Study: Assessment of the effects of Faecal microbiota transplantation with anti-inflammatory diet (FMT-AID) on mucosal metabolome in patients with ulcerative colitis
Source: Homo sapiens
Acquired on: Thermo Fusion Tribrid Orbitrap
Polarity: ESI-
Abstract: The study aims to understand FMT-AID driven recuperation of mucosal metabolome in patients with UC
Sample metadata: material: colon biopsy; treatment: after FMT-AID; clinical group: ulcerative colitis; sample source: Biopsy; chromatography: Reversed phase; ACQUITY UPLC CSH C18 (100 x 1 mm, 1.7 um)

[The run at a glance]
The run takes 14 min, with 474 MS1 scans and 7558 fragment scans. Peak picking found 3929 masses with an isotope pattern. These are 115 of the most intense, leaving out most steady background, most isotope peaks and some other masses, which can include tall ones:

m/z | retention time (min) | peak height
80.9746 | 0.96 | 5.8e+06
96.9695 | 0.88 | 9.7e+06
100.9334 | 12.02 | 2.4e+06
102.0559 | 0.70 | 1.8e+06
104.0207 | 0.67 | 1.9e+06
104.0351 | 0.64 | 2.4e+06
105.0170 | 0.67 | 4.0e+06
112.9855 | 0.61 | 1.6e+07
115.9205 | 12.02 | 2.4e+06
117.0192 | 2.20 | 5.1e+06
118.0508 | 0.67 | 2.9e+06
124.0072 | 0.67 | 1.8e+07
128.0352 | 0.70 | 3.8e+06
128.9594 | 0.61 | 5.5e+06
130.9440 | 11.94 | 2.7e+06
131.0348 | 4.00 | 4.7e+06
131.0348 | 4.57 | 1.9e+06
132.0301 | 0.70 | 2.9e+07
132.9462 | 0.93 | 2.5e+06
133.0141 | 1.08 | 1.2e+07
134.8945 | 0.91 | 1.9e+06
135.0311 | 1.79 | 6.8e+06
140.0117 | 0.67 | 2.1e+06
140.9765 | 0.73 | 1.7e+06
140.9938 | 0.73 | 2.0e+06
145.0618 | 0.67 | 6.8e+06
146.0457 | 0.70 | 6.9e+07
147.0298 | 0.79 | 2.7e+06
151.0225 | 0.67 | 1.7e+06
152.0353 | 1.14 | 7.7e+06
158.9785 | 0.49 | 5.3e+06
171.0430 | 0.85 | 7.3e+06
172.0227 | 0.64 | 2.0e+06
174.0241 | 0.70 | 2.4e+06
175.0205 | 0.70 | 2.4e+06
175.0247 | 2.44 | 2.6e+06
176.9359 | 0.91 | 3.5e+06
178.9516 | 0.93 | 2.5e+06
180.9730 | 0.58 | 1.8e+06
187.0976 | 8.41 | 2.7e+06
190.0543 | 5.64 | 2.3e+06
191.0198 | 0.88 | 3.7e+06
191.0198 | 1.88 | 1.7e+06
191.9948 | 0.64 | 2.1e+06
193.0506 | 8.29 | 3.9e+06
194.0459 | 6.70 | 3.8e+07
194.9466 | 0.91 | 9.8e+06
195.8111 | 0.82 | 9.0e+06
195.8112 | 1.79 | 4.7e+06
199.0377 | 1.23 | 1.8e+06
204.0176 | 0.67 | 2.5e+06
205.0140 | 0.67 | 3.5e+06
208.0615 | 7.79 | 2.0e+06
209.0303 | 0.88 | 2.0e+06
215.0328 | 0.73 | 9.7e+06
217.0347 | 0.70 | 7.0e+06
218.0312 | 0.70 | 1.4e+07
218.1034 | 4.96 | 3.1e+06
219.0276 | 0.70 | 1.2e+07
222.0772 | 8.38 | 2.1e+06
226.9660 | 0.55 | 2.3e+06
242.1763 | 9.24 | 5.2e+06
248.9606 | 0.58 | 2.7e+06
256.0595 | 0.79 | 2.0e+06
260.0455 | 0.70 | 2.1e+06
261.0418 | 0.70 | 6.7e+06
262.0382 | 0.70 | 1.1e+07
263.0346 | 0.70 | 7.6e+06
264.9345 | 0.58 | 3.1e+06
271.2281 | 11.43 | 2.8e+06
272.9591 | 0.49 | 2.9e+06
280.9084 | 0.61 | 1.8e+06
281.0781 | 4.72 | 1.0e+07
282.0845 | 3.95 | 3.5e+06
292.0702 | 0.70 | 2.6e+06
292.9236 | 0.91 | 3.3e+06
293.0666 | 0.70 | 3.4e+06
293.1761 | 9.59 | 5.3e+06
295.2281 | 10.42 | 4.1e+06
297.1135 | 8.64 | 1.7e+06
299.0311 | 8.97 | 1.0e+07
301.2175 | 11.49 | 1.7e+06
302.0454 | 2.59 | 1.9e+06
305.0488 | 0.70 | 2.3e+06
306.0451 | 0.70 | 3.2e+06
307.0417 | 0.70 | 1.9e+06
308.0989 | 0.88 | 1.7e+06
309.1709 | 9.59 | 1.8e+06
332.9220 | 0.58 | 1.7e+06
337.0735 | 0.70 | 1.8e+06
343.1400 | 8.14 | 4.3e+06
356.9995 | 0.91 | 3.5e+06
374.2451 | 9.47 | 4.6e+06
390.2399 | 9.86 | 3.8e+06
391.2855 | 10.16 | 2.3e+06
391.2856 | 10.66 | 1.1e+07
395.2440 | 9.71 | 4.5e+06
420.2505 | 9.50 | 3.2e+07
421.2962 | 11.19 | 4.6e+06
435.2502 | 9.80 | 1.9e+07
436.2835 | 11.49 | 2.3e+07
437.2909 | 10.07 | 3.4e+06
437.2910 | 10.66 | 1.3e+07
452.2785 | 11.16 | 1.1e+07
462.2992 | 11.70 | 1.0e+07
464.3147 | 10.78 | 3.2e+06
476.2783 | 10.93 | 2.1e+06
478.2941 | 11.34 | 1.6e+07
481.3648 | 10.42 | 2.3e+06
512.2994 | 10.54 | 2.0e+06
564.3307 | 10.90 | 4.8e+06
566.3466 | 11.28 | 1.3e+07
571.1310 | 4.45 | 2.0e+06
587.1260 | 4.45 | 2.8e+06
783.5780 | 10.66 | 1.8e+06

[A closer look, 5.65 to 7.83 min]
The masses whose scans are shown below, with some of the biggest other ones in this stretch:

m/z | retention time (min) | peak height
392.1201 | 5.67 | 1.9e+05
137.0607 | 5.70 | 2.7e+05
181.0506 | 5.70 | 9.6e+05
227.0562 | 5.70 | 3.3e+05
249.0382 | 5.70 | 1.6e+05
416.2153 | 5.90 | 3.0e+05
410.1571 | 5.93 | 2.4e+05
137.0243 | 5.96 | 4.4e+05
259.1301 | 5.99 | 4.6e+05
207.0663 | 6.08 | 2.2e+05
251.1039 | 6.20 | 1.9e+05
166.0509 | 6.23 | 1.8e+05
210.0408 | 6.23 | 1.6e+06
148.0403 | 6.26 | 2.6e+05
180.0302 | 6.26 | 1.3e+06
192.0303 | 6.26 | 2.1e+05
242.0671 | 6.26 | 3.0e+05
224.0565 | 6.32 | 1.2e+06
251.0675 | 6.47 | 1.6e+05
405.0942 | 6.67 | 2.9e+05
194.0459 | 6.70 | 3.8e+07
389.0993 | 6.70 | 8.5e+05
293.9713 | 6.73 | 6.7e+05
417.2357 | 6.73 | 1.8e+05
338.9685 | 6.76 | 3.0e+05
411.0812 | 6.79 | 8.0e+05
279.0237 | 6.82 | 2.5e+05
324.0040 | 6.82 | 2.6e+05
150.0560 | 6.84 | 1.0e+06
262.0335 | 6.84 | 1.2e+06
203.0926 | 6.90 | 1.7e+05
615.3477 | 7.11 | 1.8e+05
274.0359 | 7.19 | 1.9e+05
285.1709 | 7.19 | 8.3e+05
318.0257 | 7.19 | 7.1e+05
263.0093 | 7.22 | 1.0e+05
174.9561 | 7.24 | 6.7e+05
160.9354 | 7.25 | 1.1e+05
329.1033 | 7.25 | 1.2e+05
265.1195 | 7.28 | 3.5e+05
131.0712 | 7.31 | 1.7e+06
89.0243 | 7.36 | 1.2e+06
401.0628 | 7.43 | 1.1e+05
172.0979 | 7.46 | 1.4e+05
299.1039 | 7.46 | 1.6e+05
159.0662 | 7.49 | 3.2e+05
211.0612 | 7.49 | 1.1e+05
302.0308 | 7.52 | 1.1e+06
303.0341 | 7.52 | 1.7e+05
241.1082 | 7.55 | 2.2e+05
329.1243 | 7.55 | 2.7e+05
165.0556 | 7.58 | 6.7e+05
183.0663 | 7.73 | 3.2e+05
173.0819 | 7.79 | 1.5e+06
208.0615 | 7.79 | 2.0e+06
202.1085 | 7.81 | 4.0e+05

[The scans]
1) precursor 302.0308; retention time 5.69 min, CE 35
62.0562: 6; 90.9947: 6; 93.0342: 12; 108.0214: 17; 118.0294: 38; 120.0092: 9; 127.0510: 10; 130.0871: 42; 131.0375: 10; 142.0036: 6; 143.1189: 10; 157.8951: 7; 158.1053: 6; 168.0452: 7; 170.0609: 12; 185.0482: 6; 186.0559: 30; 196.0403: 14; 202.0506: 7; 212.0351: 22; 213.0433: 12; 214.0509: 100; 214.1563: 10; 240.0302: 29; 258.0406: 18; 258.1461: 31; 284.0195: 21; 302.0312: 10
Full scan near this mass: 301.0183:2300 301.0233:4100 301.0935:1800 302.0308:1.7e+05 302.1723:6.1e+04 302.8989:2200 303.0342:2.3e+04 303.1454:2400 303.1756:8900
Likely formula C14H9NO7 ([M-H]-, ion C14H8NO7-). Confidence 0.96.
Peak formulas, by exact mass: 108.0214 = C6H4O2-•; 118.0294 = C7H4NO- loss of C7H4O6; 131.0375 = C8H5NO-•; 168.0452 = C11H6NO- loss of C3H2O6; 170.0609 = C11H8NO- loss of C3O6; 186.0559 = C11H8NO2- loss of C3O5; 202.0506 = C11H8NO3- loss of C3O4; 213.0433 = C12H7NO3-•; 214.0509 = C12H8NO3- loss of C2O4; 258.0406 = C13H8NO5- loss of CO2; 302.0312 = precursor

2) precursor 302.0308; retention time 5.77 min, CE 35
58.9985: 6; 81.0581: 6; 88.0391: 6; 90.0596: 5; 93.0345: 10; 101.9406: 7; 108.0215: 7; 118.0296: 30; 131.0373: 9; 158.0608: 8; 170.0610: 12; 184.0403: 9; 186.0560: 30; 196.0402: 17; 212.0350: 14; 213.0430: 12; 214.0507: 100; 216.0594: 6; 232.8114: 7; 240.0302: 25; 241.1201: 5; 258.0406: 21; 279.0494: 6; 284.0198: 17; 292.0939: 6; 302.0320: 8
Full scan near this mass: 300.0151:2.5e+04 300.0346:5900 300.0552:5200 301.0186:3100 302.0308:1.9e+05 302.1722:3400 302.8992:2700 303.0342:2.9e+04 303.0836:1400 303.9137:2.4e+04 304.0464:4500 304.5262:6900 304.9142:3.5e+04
Likely formula C14H9NO7 ([M-H]-, ion C14H8NO7-). Confidence 0.98.
Peak formulas, by exact mass: 118.0296 = C7H4NO- loss of C7H4O6; 170.0610 = C11H8NO- loss of C3O6; 184.0403 = C11H6NO2- loss of C3H2O5; 186.0560 = C11H8NO2- loss of C3O5; 213.0430 = C12H7NO3-•; 214.0507 = C12H8NO3- loss of C2O4; 258.0406 = C13H8NO5- loss of CO2; 302.0320 = precursor

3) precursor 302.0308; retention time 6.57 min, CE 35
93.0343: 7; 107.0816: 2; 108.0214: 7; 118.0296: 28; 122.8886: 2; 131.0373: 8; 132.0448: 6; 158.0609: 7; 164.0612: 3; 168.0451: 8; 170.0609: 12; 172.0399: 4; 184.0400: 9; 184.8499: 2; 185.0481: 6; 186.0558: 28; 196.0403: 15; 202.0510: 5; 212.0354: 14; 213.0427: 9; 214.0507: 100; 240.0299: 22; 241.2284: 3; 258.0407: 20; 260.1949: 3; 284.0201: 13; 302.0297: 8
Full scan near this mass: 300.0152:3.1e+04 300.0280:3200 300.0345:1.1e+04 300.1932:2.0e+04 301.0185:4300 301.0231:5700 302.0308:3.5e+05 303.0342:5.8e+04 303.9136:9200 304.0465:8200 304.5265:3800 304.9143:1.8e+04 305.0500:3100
Likely formula C14H9NO7 ([M-H]-, ion C14H8NO7-). Confidence 1.00.
Peak formulas, by exact mass: 118.0296 = C7H4NO- loss of C7H4O6; 168.0451 = C11H6NO- loss of C3H2O6; 170.0609 = C11H8NO- loss of C3O6; 184.0400 = C11H6NO2- loss of C3H2O5; 186.0558 = C11H8NO2- loss of C3O5; 202.0510 = C11H8NO3- loss of C3O4; 214.0507 = C12H8NO3- loss of C2O4; 258.0407 = C13H8NO5- loss of CO2; 302.0297 = precursor

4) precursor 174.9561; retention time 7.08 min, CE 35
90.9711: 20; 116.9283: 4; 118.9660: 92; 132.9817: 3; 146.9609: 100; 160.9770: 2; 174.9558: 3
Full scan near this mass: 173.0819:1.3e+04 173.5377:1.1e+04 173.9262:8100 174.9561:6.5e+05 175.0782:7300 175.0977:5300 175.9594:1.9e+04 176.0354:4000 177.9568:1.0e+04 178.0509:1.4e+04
Probably not a sample metabolite as such: calcium adduct ion, CaC3H3O6-. Confidence 0.89.

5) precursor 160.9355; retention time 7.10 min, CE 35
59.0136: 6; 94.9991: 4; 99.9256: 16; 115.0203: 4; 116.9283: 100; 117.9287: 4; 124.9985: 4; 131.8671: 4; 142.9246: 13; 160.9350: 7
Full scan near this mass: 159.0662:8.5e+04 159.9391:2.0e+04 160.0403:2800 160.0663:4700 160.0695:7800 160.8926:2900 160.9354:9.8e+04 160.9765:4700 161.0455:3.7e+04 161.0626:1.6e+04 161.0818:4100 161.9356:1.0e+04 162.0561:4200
Likely inorganic or metal-containing ion. Confidence 0.80.

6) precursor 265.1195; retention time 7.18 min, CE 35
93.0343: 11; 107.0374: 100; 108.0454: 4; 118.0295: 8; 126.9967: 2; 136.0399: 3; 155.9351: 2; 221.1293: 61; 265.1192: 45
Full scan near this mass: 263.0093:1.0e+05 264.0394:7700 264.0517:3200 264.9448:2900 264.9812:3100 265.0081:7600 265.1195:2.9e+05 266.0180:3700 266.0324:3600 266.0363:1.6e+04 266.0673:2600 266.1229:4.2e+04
Likely formula C13H18N2O4 ([M-H]-, ion C13H17N2O4-). Confidence 0.93.
Possible structures for C13H18N2O4 [M-H]- (probability): CC(C)CC(N)C(=O)Nc1ccc(O)c(C(=O)O)c1: 0.14; CCC(C)C(N)C(=O)Nc1ccc(O)c(C(=O)O)c1: 0.14; none of these: 0.72
Peak formulas, by exact mass: 93.0343 = C6H5O- loss of C7H12N2O3; 107.0374 = C6H5NO-•; 108.0454 = C6H6NO- loss of C7H11NO3; 118.0295 = C7H4NO- loss of C6H13NO3; 221.1293 = C12H17N2O2- loss of CO2; 265.1192 = precursor

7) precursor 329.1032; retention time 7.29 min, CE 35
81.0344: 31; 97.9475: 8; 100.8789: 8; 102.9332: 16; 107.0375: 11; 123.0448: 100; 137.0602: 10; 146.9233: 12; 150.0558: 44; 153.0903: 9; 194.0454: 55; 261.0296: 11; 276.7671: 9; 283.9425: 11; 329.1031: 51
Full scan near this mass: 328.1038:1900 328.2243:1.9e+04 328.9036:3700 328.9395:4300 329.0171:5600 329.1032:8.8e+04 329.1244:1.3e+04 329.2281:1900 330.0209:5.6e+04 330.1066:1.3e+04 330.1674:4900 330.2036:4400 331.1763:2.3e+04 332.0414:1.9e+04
Ion formula probably C18H17O6-.

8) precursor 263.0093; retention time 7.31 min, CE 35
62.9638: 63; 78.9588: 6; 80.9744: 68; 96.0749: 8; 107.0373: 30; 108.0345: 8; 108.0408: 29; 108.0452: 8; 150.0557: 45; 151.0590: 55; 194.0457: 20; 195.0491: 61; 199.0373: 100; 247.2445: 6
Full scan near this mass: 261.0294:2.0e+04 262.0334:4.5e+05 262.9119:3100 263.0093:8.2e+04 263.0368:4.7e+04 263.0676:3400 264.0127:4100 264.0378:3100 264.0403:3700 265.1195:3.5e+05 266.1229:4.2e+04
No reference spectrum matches. Formula candidates: C5H13O8P2-, score 0.57. If right, neutral C5H14O8P2, [M-H]-. Assuming C5H13O8P2-: peaks explained: 80.9744 H2O3P-, 78.9588 O3P-.

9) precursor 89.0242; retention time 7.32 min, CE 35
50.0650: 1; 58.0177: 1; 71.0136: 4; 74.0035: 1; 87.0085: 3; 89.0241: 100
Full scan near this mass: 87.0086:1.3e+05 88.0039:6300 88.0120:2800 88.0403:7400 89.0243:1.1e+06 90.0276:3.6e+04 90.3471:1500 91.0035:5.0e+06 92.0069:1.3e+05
Likely formula C3H6O3 ([M-H]-, ion C3H5O3-).

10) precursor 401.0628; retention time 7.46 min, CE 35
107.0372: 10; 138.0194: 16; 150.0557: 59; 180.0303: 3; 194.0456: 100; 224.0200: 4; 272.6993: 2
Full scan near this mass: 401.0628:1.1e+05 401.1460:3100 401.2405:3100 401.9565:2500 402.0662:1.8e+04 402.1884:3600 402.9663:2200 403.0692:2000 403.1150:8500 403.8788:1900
Best formula C18H14N2O9 as [M-H]-; not identified further.
Peak formulas, by exact mass: 138.0194 = C6H4NO3-; 150.0557 = C8H8NO2-; 194.0456 = C9H8NO4-; 224.0200 = C9H6NO6- loss of C9H7NO3

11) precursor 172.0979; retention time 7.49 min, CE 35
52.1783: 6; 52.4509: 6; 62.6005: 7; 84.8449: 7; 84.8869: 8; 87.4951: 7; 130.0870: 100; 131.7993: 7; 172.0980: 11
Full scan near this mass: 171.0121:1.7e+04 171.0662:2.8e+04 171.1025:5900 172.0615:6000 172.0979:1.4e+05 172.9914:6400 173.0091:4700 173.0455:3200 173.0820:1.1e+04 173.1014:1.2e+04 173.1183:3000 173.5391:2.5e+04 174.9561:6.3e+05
Likely formula C8H15NO3 ([M-H]-, ion C8H14NO3-). Confidence 0.91. Likely class: Carboxylic acids and derivatives. A better scan would help confirm this.
Possible structures for C8H15NO3 [M-H]- (probability): 6-Acetamidohexanoic acid, CC(=O)NCCCCCC(=O)O: 0.27; N-acetyl-l-leucine, CC(=O)NC(CC(C)C)C(=O)O: 0.07; N-Acetyl-allo-isoleucine, CCC(C)C(NC(C)=O)C(=O)O: 0.05; none of these: 0.61
Peak formulas, by exact mass: 130.0870 = C6H12NO2- loss of C2H2O; 172.0980 = precursor

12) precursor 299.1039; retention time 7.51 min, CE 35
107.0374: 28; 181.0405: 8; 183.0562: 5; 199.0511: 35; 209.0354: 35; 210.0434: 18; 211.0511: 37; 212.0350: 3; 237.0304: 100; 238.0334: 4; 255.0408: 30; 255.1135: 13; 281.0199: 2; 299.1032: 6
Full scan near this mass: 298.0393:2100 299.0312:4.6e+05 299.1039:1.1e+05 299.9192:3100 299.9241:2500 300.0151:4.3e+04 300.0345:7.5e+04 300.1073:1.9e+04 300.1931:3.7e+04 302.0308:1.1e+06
Likely formula C16H16N2O4 ([M-H]-, ion C16H15N2O4-). Confidence 0.96.
Possible structures for C16H16N2O4 [M-H]- (probability): NPPB, O=C(O)c1cc([N+](=O)[O-])ccc1NCCCc1ccccc1: 0.22; none of these: 0.78
Peak formulas, by exact mass: 107.0374 = C6H5NO-•; 183.0562 = C11H7N2O- loss of C5H8O3; 199.0511 = C11H7N2O2- loss of C5H8O2; 211.0511 = C12H7N2O2- loss of C4H8O2; 255.0408 = C13H7N2O4- loss of C3H8; 255.1135 = C15H15N2O2- loss of CO2; 299.1032 = precursor

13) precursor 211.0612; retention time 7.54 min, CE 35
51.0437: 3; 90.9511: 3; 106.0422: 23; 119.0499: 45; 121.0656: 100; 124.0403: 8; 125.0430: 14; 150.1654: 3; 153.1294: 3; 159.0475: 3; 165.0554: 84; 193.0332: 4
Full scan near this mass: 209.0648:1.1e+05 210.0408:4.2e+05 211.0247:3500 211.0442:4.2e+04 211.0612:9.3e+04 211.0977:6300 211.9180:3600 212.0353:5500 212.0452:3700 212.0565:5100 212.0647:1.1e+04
Ion formula C10H11O5-; adduct and structure open. Confidence 1.00. Likely class: Phenylpropanoic acids.
Peak formulas, by exact mass: 106.0422 = C7H6O-•; 119.0499 = C8H7O- loss of C2H4O4; 121.0656 = C8H9O- loss of C2H2O4; 165.0554 = C9H9O3- loss of CH2O2

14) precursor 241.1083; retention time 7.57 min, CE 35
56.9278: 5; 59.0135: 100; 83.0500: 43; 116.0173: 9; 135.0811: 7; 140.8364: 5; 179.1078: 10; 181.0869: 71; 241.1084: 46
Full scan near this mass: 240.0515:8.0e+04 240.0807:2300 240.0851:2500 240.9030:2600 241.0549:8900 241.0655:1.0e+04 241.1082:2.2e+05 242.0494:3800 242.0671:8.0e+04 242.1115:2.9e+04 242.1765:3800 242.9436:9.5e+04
Ion formula C12H17O5-; adduct and structure open. Confidence 1.00.
Peak formulas, by exact mass: 59.0135 = C2H3O2- loss of C10H14O3; 83.0500 = C5H7O- loss of C7H10O4; 135.0811 = C9H11O- loss of C3H6O4; 179.1078 = C11H15O2- loss of CH2O3; 181.0869 = C10H13O3- loss of C2H4O2; 241.1084 = precursor

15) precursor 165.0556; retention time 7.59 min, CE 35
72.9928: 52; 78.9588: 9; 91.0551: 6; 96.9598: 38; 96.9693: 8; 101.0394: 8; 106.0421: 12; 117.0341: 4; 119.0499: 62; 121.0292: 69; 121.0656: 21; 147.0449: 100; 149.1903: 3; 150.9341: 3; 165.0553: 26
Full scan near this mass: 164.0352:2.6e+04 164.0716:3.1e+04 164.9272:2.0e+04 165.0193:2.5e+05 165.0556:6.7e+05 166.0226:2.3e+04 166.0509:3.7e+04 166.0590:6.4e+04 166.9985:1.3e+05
Tentative: 3-phenyllactic acid (C9H10O3, [M-H]-), O=C(O)C(O)Cc1ccccc1, or a close isomer. Compound class: Phenylpropanoids and polyketides > Phenylpropanoic acids.
Peak formulas, by exact mass: 72.9928 = C2HO3- loss of C7H8; 91.0551 = C7H7- loss of C2H2O3; 101.0394 = C8H5- loss of CH2O2 + H2O; 117.0341 = C8H5O- loss of CH4O2; 119.0499 = C8H7O- loss of CH2O2; 147.0449 = C9H7O2- loss of H2O; 165.0553 = precursor

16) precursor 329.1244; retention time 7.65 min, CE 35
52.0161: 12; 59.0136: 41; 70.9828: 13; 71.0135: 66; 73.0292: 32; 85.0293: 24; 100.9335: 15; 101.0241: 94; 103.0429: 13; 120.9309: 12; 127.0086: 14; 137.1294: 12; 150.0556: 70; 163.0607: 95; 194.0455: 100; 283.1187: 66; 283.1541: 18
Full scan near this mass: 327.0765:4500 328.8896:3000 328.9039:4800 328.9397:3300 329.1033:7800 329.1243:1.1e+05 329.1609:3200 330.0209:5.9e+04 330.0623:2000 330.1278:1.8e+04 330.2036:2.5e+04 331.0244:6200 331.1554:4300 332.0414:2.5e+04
Ion formula C15H21O8-; adduct and structure open. Confidence 1.00.
Peak formulas, by exact mass: 59.0136 = C2H3O2-; 71.0135 = C3H3O2-; 73.0292 = C3H5O2-; 85.0293 = C4H5O2-; 101.0241 = C4H5O3-; 163.0607 = C6H11O5- loss of C9H10O3; 283.1187 = C14H19O6- loss of CH2O2

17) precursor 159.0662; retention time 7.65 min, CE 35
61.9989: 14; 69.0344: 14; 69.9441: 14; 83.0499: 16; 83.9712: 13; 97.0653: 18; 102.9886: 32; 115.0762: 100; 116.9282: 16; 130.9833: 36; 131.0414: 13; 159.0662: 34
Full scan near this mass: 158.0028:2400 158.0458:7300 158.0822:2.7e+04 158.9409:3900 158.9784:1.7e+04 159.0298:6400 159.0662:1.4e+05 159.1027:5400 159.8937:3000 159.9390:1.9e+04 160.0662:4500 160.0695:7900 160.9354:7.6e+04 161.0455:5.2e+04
Ion formula C7H11O4-; adduct and structure open. Confidence 0.99. Likely class: Fatty Acyls.
Peak formulas, by exact mass: 69.0344 = C4H5O- loss of C3H6O3; 83.0499 = C5H7O- loss of C2H4O3; 97.0653 = C6H9O- loss of CH2O3; 115.0762 = C6H11O2- loss of CO2; 159.0662 = precursor

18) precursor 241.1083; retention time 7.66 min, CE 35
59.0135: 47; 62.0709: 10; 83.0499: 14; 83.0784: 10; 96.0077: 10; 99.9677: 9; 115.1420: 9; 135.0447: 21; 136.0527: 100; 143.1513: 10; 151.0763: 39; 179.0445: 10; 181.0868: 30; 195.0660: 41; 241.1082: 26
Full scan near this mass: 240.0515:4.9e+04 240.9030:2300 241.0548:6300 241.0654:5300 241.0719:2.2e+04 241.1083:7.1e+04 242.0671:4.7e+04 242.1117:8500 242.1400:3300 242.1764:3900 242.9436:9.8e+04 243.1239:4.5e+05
Ion formula C12H17O5-; adduct and structure open. Confidence 0.99.
Peak formulas, by exact mass: 59.0135 = C2H3O2- loss of C10H14O3; 83.0499 = C5H7O- loss of C7H10O4; 135.0447 = C8H7O2- loss of C4H10O3; 136.0527 = C8H8O2-•; 151.0763 = C9H11O2- loss of C3H6O3; 181.0868 = C10H13O3- loss of C2H4O2; 195.0660 = C10H11O4- loss of C2H6O; 241.1082 = precursor

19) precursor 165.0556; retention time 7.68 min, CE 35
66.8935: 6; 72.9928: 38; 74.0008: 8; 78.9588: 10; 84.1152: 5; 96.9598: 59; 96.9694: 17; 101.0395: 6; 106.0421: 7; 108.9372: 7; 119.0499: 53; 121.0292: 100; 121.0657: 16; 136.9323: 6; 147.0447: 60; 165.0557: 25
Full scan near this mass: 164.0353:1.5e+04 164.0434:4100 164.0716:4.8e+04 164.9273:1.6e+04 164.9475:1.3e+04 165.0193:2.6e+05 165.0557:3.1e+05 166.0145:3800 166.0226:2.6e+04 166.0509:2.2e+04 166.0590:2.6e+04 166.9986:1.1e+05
Ion formula C9H9O3-; adduct and structure open. Confidence 1.00. Likely class: Phenylpropanoic acids.
Peak formulas, by exact mass: 72.9928 = C2HO3- loss of C7H8; 101.0395 = C8H5- loss of CH2O2 + H2O; 119.0499 = C8H7O- loss of CH2O2; 121.0292 = C7H5O2- loss of C2H4O; 121.0657 = C8H9O- loss of CO2; 147.0447 = C9H7O2- loss of H2O; 165.0557 = precursor

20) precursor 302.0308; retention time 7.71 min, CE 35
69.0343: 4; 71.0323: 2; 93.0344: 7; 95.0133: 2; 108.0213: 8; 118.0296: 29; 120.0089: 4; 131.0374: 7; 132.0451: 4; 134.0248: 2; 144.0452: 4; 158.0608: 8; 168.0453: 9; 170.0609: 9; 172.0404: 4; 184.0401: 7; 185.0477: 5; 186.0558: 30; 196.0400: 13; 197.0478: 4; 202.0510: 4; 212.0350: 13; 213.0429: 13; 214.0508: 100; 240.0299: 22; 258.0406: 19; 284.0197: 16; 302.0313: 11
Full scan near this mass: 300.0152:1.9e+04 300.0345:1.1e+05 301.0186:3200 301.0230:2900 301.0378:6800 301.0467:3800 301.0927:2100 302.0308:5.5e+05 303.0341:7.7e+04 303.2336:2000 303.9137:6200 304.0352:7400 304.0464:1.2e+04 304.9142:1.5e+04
Likely formula C14H9NO7 ([M-H]-, ion C14H8NO7-). Confidence 1.00.
Peak formulas, by exact mass: 118.0296 = C7H4NO- loss of C7H4O6; 168.0453 = C11H6NO- loss of C3H2O6; 170.0609 = C11H8NO- loss of C3O6; 184.0401 = C11H6NO2- loss of C3H2O5; 186.0558 = C11H8NO2- loss of C3O5; 202.0510 = C11H8NO3- loss of C3O4; 213.0429 = C12H7NO3-•; 214.0508 = C12H8NO3- loss of C2O4; 258.0406 = C13H8NO5- loss of CO2; 302.0313 = precursor

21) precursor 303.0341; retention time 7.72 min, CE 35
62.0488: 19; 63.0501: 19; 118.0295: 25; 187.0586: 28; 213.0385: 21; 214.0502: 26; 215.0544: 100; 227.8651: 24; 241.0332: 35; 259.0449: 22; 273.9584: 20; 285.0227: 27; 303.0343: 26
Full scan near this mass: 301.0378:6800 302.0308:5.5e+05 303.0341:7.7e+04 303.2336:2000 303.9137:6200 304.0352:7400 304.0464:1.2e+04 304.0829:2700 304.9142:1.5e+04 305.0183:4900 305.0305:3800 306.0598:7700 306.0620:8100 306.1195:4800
Ion formula probably C14H8NO7-. What was isolated is the M+1 isotope of that ion.

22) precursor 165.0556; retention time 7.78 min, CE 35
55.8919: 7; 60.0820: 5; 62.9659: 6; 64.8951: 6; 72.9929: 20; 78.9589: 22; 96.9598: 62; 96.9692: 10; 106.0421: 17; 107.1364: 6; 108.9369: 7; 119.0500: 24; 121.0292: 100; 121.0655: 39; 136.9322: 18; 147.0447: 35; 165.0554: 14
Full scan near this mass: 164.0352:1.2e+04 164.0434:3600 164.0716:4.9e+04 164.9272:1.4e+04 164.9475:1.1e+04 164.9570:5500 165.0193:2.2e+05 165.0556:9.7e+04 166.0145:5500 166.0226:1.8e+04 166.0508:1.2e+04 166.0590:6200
Ion formula C9H9O3-; adduct and structure open. Confidence 1.00. Likely class: Phenylpropanoic acids.
Peak formulas, by exact mass: 72.9929 = C2HO3- loss of C7H8; 106.0421 = C7H6O-•; 119.0500 = C8H7O- loss of CH2O2; 121.0292 = C7H5O2- loss of C2H4O; 121.0655 = C8H9O- loss of CO2; 147.0447 = C9H7O2- loss of H2O; 165.0554 = precursor

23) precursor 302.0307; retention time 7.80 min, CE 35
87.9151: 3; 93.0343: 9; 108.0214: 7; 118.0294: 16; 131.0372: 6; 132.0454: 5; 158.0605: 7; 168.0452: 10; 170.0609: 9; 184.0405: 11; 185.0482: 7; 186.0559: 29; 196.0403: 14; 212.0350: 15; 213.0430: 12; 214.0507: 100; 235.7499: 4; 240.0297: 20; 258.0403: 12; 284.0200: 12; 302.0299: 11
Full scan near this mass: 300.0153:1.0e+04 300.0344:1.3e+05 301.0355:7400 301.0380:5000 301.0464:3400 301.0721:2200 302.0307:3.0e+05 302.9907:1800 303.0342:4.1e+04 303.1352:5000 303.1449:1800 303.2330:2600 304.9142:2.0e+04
Likely formula C14H9NO7 ([M-H]-, ion C14H8NO7-). Confidence 1.00.
Peak formulas, by exact mass: 118.0294 = C7H4NO- loss of C7H4O6; 168.0452 = C11H6NO- loss of C3H2O6; 170.0609 = C11H8NO- loss of C3O6; 184.0405 = C11H6NO2- loss of C3H2O5; 186.0559 = C11H8NO2- loss of C3O5; 213.0430 = C12H7NO3-•; 214.0507 = C12H8NO3- loss of C2O4; 258.0403 = C13H8NO5- loss of CO2; 302.0299 = precursor

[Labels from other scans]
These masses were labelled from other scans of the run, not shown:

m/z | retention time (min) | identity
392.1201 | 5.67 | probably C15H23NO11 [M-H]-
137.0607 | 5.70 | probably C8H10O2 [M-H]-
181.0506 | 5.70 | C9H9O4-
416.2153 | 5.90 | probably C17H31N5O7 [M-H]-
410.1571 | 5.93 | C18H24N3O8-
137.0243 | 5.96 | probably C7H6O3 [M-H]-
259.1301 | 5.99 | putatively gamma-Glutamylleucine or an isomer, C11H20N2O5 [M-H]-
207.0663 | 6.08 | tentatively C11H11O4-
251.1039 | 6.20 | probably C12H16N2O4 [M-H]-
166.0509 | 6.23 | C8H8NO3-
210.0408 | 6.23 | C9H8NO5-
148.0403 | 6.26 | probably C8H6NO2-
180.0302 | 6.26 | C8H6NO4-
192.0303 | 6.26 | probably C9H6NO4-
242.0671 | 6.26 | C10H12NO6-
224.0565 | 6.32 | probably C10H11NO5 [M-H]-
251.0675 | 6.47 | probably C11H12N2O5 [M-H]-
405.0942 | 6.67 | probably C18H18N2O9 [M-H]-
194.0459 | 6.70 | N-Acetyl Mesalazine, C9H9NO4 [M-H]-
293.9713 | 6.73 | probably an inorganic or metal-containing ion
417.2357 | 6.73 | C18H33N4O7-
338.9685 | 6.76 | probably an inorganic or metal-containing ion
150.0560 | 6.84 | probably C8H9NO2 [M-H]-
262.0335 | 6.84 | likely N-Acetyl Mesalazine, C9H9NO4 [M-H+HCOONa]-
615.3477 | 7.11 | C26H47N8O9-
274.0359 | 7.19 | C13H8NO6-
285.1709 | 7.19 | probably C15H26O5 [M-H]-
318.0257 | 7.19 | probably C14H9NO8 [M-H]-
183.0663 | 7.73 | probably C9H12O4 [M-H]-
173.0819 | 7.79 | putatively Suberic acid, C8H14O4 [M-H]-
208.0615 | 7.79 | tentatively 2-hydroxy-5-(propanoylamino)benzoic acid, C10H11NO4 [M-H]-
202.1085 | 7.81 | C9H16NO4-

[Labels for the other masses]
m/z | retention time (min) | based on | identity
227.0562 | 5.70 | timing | probably [M+HCOO]- of the molecule that gives 181.0506 (C9H10O4)
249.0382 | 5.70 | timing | probably [M-H+HCOONa]- of the molecule that gives 181.0506 (C9H10O4)
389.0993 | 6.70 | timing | probably [2M-H]- of the molecule that gives 194.0459 (N-Acetyl Mesalazine)
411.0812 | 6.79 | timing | probably [2M+Na-2H]- of the molecule that gives 194.0459 (N-Acetyl Mesalazine)
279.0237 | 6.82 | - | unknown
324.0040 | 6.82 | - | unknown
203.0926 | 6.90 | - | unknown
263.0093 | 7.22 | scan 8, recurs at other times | unknown (perhaps background, or a peak's tail)
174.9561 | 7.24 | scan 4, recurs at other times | probably a calcium adduct ion (perhaps background, or a peak's tail)
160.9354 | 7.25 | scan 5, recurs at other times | probably an inorganic or metal-containing ion (perhaps background, or a peak's tail)
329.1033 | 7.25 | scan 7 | tentatively C18H17O6-
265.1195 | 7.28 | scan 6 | probably C13H18N2O4 [M-H]-
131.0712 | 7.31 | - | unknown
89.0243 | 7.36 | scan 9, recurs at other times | probably C3H6O3 [M-H]- (perhaps background, or a peak's tail)
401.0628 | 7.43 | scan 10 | probably C18H14N2O9 [M-H]-
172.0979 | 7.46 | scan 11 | probably C8H15NO3 [M-H]-
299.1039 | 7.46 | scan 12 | probably C16H16N2O4 [M-H]-
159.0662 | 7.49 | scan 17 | C7H11O4-
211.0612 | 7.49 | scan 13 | C10H11O5-
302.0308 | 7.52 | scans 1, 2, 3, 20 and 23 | probably C14H9NO7 [M-H]-
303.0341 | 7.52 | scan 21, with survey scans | probably an isotope peak of 302.0308
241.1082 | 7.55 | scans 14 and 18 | C12H17O5-
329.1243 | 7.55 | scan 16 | C15H21O8-
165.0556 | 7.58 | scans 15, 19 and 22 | tentatively 3-phenyllactic acid or an isomer, C9H10O3 [M-H]-

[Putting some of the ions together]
- At 5.70 min, 3 masses probably come from one molecule, C9H10O4: 181.0506 [M-H]-, 227.0562 [M+HCOO]- and 249.0382 [M-H+HCOONa]-.
- At 6.70 min, 3 masses probably come from one molecule, N-Acetyl Mesalazine (C9H9NO4): 194.0459 [M-H]-, 389.0993 [2M-H]- and 411.0812 [2M+Na-2H]-.